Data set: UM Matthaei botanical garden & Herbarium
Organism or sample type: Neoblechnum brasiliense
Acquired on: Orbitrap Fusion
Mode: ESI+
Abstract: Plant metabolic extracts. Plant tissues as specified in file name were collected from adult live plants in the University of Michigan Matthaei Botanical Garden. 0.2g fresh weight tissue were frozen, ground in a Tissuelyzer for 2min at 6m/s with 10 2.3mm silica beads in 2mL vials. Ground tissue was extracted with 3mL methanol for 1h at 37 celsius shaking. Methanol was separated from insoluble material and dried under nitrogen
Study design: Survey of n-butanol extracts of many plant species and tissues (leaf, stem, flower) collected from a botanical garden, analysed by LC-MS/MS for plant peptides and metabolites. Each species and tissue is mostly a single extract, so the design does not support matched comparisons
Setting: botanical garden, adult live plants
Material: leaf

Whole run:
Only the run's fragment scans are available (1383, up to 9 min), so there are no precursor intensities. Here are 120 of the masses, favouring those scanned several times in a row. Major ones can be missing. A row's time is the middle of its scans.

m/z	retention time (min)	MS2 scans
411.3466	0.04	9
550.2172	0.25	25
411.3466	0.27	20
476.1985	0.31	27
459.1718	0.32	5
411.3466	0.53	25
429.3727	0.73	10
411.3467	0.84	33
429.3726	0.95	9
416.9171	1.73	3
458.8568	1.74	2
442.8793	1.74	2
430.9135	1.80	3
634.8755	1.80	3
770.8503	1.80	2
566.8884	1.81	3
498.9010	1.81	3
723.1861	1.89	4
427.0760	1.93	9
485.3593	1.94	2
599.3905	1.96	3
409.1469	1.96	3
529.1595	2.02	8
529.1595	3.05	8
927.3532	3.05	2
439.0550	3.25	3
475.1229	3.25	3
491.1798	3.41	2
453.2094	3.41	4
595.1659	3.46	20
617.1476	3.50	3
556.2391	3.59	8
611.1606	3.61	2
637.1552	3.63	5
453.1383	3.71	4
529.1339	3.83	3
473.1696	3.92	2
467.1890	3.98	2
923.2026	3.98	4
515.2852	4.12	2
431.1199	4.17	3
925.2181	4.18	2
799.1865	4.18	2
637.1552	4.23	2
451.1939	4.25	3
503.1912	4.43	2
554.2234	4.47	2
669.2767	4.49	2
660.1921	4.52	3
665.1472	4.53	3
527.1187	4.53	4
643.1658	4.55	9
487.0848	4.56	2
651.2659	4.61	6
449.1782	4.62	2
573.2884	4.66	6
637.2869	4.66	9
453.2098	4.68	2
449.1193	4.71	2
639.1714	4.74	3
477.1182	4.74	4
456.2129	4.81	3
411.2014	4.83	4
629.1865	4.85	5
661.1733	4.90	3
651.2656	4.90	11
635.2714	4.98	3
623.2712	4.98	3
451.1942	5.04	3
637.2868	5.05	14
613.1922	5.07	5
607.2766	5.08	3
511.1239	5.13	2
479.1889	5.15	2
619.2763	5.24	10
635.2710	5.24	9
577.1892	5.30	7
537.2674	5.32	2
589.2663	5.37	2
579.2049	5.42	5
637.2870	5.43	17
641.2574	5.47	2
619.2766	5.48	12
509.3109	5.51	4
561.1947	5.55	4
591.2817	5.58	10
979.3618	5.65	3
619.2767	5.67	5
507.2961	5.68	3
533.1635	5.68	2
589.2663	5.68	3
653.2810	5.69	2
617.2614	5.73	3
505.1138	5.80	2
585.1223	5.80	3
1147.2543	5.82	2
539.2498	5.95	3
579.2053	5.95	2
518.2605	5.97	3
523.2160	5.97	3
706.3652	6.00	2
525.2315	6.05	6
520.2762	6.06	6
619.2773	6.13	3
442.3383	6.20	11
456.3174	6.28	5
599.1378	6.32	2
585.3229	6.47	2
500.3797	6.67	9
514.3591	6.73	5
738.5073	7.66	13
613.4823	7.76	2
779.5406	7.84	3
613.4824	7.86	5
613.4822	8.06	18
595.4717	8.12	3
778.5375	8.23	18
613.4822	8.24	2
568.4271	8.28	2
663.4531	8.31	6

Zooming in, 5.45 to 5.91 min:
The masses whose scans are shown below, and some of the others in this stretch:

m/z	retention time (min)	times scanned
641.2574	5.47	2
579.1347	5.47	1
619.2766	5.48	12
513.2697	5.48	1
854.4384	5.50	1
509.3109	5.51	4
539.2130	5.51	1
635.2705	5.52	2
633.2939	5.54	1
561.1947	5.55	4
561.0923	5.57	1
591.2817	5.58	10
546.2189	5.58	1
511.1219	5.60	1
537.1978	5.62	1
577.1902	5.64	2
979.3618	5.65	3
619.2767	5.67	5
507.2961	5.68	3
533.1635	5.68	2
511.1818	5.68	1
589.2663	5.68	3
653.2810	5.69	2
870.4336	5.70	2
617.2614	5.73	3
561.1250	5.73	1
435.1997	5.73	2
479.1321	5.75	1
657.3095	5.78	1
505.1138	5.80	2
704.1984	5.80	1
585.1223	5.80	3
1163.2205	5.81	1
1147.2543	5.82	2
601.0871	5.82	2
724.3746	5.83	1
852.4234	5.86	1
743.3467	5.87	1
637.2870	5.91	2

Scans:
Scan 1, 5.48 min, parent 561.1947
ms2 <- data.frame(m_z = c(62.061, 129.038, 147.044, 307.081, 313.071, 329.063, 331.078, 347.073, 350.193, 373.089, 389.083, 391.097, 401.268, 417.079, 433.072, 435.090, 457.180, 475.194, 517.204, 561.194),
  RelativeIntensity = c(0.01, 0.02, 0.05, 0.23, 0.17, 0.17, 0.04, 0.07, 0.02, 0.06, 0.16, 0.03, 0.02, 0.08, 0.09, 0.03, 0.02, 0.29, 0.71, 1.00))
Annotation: C26H34NaO12+; most likely C26H34O12 as [M+Na]+. No structure assigned. (p = 0.92).
Annotated peaks:
  m/z 147.044 C9H7O2+
  m/z 307.081 C15H15O7+
  m/z 313.071 C17H13O6+
  m/z 329.063 C15H14NaO7+
  m/z 331.078 C15H16NaO7+
  m/z 347.073 C15H16NaO8+
  m/z 373.089 C17H18NaO8+
  m/z 389.083 C17H18NaO9+
  m/z 417.079 C18H18NaO10+
  m/z 433.072 C18H18NaO11+
  m/z 435.090 C18H20NaO11+
  m/z 475.194 C23H32NaO9+ (C3H2O3 lost)
  m/z 517.204 C25H34NaO10+ (CO2 lost)
  m/z 561.194 C26H34NaO12+ precursor

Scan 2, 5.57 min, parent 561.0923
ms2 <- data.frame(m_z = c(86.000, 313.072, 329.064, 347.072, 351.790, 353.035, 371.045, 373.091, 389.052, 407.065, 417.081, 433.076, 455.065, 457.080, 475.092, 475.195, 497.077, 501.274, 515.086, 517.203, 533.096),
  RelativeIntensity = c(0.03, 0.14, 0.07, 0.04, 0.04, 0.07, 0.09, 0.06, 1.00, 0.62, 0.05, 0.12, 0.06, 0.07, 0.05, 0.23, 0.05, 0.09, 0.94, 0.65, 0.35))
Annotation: Losses from the precursor: CO to 533.096, CH2O2 to 515.086. Formula: undetermined. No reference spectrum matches.

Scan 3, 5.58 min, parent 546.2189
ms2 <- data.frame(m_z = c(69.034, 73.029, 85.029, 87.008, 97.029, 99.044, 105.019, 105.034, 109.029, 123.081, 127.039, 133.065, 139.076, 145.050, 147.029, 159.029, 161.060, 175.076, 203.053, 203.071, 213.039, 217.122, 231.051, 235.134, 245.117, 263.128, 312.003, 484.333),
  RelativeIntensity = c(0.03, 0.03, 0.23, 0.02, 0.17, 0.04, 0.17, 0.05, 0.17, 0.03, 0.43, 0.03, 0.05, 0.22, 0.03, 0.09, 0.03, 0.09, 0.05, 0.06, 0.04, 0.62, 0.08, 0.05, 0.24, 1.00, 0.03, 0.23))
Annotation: C24H36NO13+; most likely C24H32O13 as [M+NH4]+. No structure assigned. (p = 0.82).
Annotated peaks:
  m/z 85.029 C4H5O2+
  m/z 97.029 C5H5O2+
  m/z 99.044 C5H7O2+
  m/z 105.019 C3H5O4+
  m/z 105.034 C7H5O+
  m/z 109.029 C6H5O2+
  m/z 127.039 C6H7O3+
  m/z 139.076 C8H11O2+
  m/z 145.050 C6H9O4+
  m/z 159.029 C6H7O5+
  m/z 175.076 C11H11O2+
  m/z 203.071 C12H11O3+
  m/z 213.039 C9H9O6+
  m/z 217.122 C14H17O2+
  m/z 231.051 C9H11O7+
  m/z 235.134 C14H19O3+
  m/z 245.117 C15H17O3+
  m/z 263.128 C15H19O4+

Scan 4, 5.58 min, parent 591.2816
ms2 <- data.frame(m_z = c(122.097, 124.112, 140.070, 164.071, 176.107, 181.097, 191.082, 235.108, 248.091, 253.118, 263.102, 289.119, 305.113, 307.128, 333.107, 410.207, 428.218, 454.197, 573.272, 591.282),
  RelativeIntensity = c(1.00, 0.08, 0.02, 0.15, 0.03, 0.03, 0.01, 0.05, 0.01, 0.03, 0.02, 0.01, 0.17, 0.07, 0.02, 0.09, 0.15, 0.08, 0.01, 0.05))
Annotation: C32H39N4O7+; most likely C32H38N4O7 as [M+H]+. No structure assigned. (p = 0.94).
Annotated peaks:
  m/z 122.097 C8H12N+
  m/z 124.112 C8H14N+
  m/z 164.071 C9H10NO2+
  m/z 235.108 C12H15N2O3+
  m/z 305.113 C15H17N2O5+
  m/z 307.128 C15H19N2O5+
  m/z 410.207 C23H28N3O4+
  m/z 428.218 C23H30N3O5+
  m/z 454.197 C24H28N3O6+
  m/z 591.282 C32H39N4O7+ precursor

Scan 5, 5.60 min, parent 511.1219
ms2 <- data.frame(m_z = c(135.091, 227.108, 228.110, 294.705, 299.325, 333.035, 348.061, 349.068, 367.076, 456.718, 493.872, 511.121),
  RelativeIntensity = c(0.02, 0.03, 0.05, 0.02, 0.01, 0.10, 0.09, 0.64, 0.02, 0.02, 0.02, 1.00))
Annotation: Tentative composition C24H24NaO11+. (p = 0.74).
Annotated peaks:
  m/z 333.035 C17H10NaO6+
  m/z 348.061 C18H13NaO6+•
  m/z 349.068 C18H14NaO6+
  m/z 511.121 C24H24NaO11+ precursor

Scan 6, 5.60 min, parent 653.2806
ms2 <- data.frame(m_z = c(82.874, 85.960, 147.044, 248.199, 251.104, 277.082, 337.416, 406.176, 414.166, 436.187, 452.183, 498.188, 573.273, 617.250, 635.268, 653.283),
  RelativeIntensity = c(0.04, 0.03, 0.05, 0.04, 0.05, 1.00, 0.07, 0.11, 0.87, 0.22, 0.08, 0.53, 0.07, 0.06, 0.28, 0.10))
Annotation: Tentative composition C33H41N4O10+. This ion alone may not settle the call. (p = 0.56).
Annotated peaks:
  m/z 147.044 C9H7O2+
  m/z 277.082 C13H13N2O5+
  m/z 406.176 C23H24N3O4+
  m/z 414.166 C21H24N3O6+
  m/z 436.187 C24H26N3O5+
  m/z 452.183 C24H26N3O6+
  m/z 498.188 C25H28N3O8+
  m/z 573.273 C32H37N4O6+ (CH4O4 lost)
  m/z 635.268 C33H39N4O9+ (H2O lost)
  m/z 653.283 C33H41N4O10+ precursor

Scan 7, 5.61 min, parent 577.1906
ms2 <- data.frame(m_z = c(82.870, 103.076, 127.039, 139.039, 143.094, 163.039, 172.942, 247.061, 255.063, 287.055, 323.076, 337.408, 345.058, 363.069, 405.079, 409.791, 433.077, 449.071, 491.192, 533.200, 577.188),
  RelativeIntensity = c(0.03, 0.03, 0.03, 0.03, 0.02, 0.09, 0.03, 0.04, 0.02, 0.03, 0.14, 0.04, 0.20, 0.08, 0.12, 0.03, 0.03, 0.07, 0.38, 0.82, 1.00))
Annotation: C26H34NaO13+; most likely C26H34O13 as [M+Na]+. No structure assigned. (p = 0.85).
Annotated peaks:
  m/z 103.076 C5H11O2+
  m/z 127.039 C6H7O3+
  m/z 163.039 C9H7O3+
  m/z 247.061 C13H11O5+
  m/z 323.076 C15H15O8+
  m/z 345.058 C15H14NaO8+
  m/z 405.079 C17H18NaO10+
  m/z 449.071 C18H18NaO12+
  m/z 491.192 C25H31O10+ (CH3NaO3 lost)
  m/z 533.200 C25H34NaO11+ (CO2 lost)
  m/z 577.188 C26H34NaO13+ precursor

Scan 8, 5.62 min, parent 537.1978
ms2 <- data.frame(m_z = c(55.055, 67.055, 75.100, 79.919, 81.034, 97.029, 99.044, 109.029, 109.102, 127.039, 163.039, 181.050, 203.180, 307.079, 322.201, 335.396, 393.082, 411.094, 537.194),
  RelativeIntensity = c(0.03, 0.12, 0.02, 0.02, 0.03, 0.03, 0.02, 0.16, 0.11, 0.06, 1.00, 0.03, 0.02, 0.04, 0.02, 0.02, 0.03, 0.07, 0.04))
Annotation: Formula candidates: C26H33O12+ 0.73. Under C26H33O12+: assigned product ions: 411.094 C18H19O11+, 163.039 C9H7O3+, 127.039 C6H7O3+, 109.102 C8H13+, 109.029 C6H5O2+, 67.055 C5H7+. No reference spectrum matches.

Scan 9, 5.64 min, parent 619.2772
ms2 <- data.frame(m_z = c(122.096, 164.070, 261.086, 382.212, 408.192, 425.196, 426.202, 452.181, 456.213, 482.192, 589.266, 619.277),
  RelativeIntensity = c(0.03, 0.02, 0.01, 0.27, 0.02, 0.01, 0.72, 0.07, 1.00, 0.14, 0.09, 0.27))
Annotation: C33H39N4O8+; most likely C33H38N4O8 as [M+H]+. No structure assigned. A better scan would help confirm this. (p = 0.71).
Annotated peaks:
  m/z 382.212 C22H28N3O3+
  m/z 426.202 C23H28N3O5+
  m/z 452.181 C24H26N3O6+
  m/z 456.213 C24H30N3O6+
  m/z 482.192 C25H28N3O7+
  m/z 589.266 C32H37N4O7+ (CH2O lost)
  m/z 619.277 C33H39N4O8+ precursor

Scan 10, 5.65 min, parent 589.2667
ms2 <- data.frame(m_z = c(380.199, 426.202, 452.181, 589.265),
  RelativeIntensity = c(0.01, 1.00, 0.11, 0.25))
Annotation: Tentative composition C32H37N4O7+. (p = 0.81).
Annotated peaks:
  m/z 426.202 C23H28N3O5+
  m/z 452.181 C24H26N3O6+
  m/z 589.265 C32H37N4O7+ precursor

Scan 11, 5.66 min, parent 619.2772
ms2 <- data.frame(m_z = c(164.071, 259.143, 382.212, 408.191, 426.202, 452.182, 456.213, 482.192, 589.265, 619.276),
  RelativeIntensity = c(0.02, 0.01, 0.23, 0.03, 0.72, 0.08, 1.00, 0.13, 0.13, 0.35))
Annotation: C33H39N4O8+; most likely C33H38N4O8 as [M+H]+. No structure assigned. A better scan would help confirm this. (p = 0.72).
Annotated peaks:
  m/z 382.212 C22H28N3O3+
  m/z 426.202 C23H28N3O5+
  m/z 452.182 C24H26N3O6+
  m/z 456.213 C24H30N3O6+
  m/z 482.192 C25H28N3O7+
  m/z 589.265 C32H37N4O7+ (CH2O lost)
  m/z 619.276 C33H39N4O8+ precursor

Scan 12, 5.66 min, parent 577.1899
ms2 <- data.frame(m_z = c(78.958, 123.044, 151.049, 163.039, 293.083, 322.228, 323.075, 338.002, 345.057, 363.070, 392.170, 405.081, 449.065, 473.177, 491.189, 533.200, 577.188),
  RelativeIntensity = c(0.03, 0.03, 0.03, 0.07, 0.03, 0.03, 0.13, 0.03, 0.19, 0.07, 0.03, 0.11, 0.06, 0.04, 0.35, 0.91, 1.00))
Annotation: C26H34NaO13+; most likely C26H34O13 as [M+Na]+. No structure assigned. (p = 0.85).
Annotated peaks:
  m/z 163.039 C9H7O3+
  m/z 345.057 C15H14NaO8+
  m/z 491.189 C23H32NaO10+ (C3H2O3 lost)
  m/z 533.200 C25H34NaO11+ (CO2 lost)
  m/z 577.188 C26H34NaO13+ precursor

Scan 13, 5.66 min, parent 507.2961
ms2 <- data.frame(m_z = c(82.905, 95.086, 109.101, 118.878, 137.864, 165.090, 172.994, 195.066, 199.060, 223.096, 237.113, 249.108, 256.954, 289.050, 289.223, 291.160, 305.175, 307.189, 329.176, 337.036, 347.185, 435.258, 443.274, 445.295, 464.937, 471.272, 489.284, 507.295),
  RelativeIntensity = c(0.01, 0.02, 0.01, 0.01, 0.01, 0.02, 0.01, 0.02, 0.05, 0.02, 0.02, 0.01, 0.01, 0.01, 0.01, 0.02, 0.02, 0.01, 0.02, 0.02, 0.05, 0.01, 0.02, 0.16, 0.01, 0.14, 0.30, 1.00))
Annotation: Tentative composition C28H43O8+. A better scan would help confirm this. (p = 0.82).
Annotated peaks:
  m/z 95.086 C7H11+
  m/z 109.101 C8H13+
  m/z 165.090 C10H13O2+
  m/z 195.066 C10H11O4+
  m/z 199.060 C9H11O5+
  m/z 223.096 C12H15O4+
  m/z 237.113 C13H17O4+
  m/z 291.160 C17H23O4+
  m/z 305.175 C18H25O4+
  m/z 307.189 C18H27O4+
  m/z 329.176 C20H25O4+
  m/z 347.185 C20H27O5+
  m/z 445.295 C27H41O5+ (CH2O3 lost)
  m/z 471.272 C28H39O6+ (2 H2O lost)
  m/z 489.284 C28H41O7+ (H2O lost)
  m/z 507.295 C28H43O8+ precursor

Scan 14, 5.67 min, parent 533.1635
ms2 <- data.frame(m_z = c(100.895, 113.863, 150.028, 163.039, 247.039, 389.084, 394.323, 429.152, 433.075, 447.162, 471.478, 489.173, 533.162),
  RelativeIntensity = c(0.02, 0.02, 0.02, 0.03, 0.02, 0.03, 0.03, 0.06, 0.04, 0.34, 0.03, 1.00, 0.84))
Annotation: Losses from the precursor: CO2 to 489.173, C3H2O3 to 447.162. Formula candidates: C24H30NaO12+ 0.63. The first would be C24H30O12 as [M+Na]+. Under C24H30NaO12+: assigned product ions: 489.173 C23H30NaO10+, 447.162 C21H28NaO9+, 433.075 C18H18NaO11+, 429.152 C21H26NaO8+. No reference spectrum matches.

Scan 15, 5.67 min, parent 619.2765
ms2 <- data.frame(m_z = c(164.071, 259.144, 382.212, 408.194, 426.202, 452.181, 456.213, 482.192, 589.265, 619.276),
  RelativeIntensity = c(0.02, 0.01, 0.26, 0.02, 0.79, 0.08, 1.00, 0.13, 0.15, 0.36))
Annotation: C33H39N4O8+; most likely C33H38N4O8 as [M+H]+. No structure assigned. A better scan would help confirm this. (p = 0.72).
Annotated peaks:
  m/z 382.212 C22H28N3O3+
  m/z 426.202 C23H28N3O5+
  m/z 452.181 C24H26N3O6+
  m/z 456.213 C24H30N3O6+
  m/z 482.192 C25H28N3O7+
  m/z 589.265 C32H37N4O7+ (CH2O lost)
  m/z 619.276 C33H39N4O8+ precursor

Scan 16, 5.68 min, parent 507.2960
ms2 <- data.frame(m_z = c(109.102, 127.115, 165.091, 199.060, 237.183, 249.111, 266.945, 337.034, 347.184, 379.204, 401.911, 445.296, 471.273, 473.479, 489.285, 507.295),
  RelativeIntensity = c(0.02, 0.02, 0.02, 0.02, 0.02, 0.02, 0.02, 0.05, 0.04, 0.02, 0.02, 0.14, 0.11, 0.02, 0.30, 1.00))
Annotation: Losses from the precursor: H2O to 489.285. Formula candidates: C28H43O8+ 0.78; C20H49N2O8P2+ 0.21. The first would be C28H42O8 as [M+H]+. Under C28H43O8+: assigned ions: 489.285 C28H41O7+, 471.273 C28H39O6+, 445.296 C27H41O5+, 347.184 C20H27O5+, 249.111 C14H17O4+, 199.060 C9H11O5+, 165.091 C10H13O2+, 109.102 C8H13+. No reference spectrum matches.

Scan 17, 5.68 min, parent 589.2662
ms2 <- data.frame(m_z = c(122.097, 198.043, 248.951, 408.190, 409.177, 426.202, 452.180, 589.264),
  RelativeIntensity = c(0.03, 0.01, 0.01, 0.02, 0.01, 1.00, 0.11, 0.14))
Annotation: Tentative composition C32H37N4O7+. (p = 0.54).
Annotated peaks:
  m/z 426.202 C23H28N3O5+
  m/z 452.180 C24H26N3O6+
  m/z 589.264 C32H37N4O7+ precursor

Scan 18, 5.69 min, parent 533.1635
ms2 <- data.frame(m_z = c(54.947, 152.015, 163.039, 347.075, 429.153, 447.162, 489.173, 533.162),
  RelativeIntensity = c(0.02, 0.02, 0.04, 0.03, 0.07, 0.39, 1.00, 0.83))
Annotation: Tentative composition C26H29O12+. A better scan would help confirm this. (p = 0.53).
Annotated peaks:
  m/z 163.039 C9H7O3+
  m/z 429.153 C23H25O8+
  m/z 489.173 C25H29O10+ (CO2 lost)
  m/z 533.162 C26H29O12+ precursor

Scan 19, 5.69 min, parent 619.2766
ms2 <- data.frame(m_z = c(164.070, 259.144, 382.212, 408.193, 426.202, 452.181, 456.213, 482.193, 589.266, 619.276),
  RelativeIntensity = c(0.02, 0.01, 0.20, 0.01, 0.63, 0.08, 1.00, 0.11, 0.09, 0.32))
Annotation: C33H39N4O8+; most likely C33H38N4O8 as [M+H]+. No structure assigned. A better scan would help confirm this. (p = 0.72).
Annotated peaks:
  m/z 382.212 C22H28N3O3+
  m/z 426.202 C23H28N3O5+
  m/z 452.181 C24H26N3O6+
  m/z 456.213 C24H30N3O6+
  m/z 482.193 C25H28N3O7+
  m/z 589.266 C32H37N4O7+ (CH2O lost)
  m/z 619.276 C33H39N4O8+ precursor

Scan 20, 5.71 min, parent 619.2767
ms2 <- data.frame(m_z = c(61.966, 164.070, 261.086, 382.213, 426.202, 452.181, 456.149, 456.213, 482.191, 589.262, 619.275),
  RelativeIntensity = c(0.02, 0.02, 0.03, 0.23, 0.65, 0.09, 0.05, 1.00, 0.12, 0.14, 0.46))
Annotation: C33H39N4O8+; most likely C33H38N4O8 as [M+H]+. No structure assigned. A better scan would help confirm this. (p = 0.72).
Annotated peaks:
  m/z 382.213 C22H28N3O3+
  m/z 426.202 C23H28N3O5+
  m/z 452.181 C24H26N3O6+
  m/z 456.213 C24H30N3O6+
  m/z 482.191 C25H28N3O7+
  m/z 619.275 C33H39N4O8+ precursor

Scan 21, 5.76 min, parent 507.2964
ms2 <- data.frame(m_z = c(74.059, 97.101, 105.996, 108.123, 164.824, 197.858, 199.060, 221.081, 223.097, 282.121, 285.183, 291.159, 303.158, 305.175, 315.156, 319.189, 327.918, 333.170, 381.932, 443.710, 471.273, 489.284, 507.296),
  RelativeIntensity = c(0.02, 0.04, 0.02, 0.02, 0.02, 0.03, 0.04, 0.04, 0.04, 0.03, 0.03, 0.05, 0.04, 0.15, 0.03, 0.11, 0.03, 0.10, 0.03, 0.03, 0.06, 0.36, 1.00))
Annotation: Tentative composition C28H43O8+. A better scan would help confirm this. (p = 0.64).
Annotated peaks:
  m/z 97.101 C7H13+
  m/z 199.060 C9H11O5+
  m/z 221.081 C12H13O4+
  m/z 223.097 C12H15O4+
  m/z 291.159 C17H23O4+
  m/z 303.158 C18H23O4+
  m/z 305.175 C18H25O4+
  m/z 319.189 C19H27O4+
  m/z 333.170 C19H25O5+
  m/z 471.273 C28H39O6+ (2 H2O lost)
  m/z 489.284 C28H41O7+ (H2O lost)
  m/z 507.296 C28H43O8+ precursor

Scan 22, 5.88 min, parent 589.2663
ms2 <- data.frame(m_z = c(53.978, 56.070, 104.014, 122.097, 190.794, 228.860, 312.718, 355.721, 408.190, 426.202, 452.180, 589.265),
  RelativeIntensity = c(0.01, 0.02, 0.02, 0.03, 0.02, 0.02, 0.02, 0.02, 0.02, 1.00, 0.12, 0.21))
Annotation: Tentative composition C32H37N4O7+. (p = 0.54).
Annotated peaks:
  m/z 426.202 C23H28N3O5+
  m/z 452.180 C24H26N3O6+
  m/z 589.265 C32H37N4O7+ precursor

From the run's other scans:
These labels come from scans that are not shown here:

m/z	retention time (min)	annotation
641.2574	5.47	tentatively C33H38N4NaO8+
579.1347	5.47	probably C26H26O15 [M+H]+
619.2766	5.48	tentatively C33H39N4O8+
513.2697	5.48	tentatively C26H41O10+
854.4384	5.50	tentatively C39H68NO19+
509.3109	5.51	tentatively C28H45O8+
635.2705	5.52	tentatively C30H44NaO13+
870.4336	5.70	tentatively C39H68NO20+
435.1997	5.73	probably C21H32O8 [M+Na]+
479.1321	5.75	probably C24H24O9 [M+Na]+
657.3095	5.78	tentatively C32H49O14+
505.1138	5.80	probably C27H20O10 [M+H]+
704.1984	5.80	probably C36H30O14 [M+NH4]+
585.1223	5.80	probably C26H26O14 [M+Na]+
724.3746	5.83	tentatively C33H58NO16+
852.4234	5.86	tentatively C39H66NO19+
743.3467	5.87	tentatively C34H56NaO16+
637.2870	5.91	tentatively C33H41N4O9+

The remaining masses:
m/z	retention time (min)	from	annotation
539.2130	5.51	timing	probably [M+H]+ of the molecule that gives 561.1947 (C26H34O12)
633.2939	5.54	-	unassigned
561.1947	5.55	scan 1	probably C26H34O12 [M+Na]+
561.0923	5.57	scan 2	unassigned
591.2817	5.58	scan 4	probably C32H38N4O7 [M+H]+
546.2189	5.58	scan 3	probably C24H32O13 [M+NH4]+
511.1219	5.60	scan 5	tentatively C24H24NaO11+
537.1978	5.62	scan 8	unassigned
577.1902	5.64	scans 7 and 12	probably C26H34O13 [M+Na]+
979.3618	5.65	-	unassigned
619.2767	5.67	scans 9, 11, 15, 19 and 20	probably C33H38N4O8 [M+H]+
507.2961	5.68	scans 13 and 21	tentatively C28H43O8+
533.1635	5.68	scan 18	tentatively C26H29O12+
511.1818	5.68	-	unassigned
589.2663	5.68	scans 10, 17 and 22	tentatively C32H37N4O7+
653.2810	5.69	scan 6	tentatively C33H41N4O10+
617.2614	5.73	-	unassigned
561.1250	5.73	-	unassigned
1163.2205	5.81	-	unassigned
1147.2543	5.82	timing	probably [2M+Na]+ of the molecule that gives 585.1223 (C26H26O14)
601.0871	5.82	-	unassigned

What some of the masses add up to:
- At 5.55 min, 2 masses probably come from one molecule, C26H34O12: 561.1947 [M+Na]+ and 539.2130 [M+H]+.
- At 5.80 min, 2 masses probably come from one molecule, C26H26O14: 585.1223 [M+Na]+ and 1147.2543 [2M+Na]+.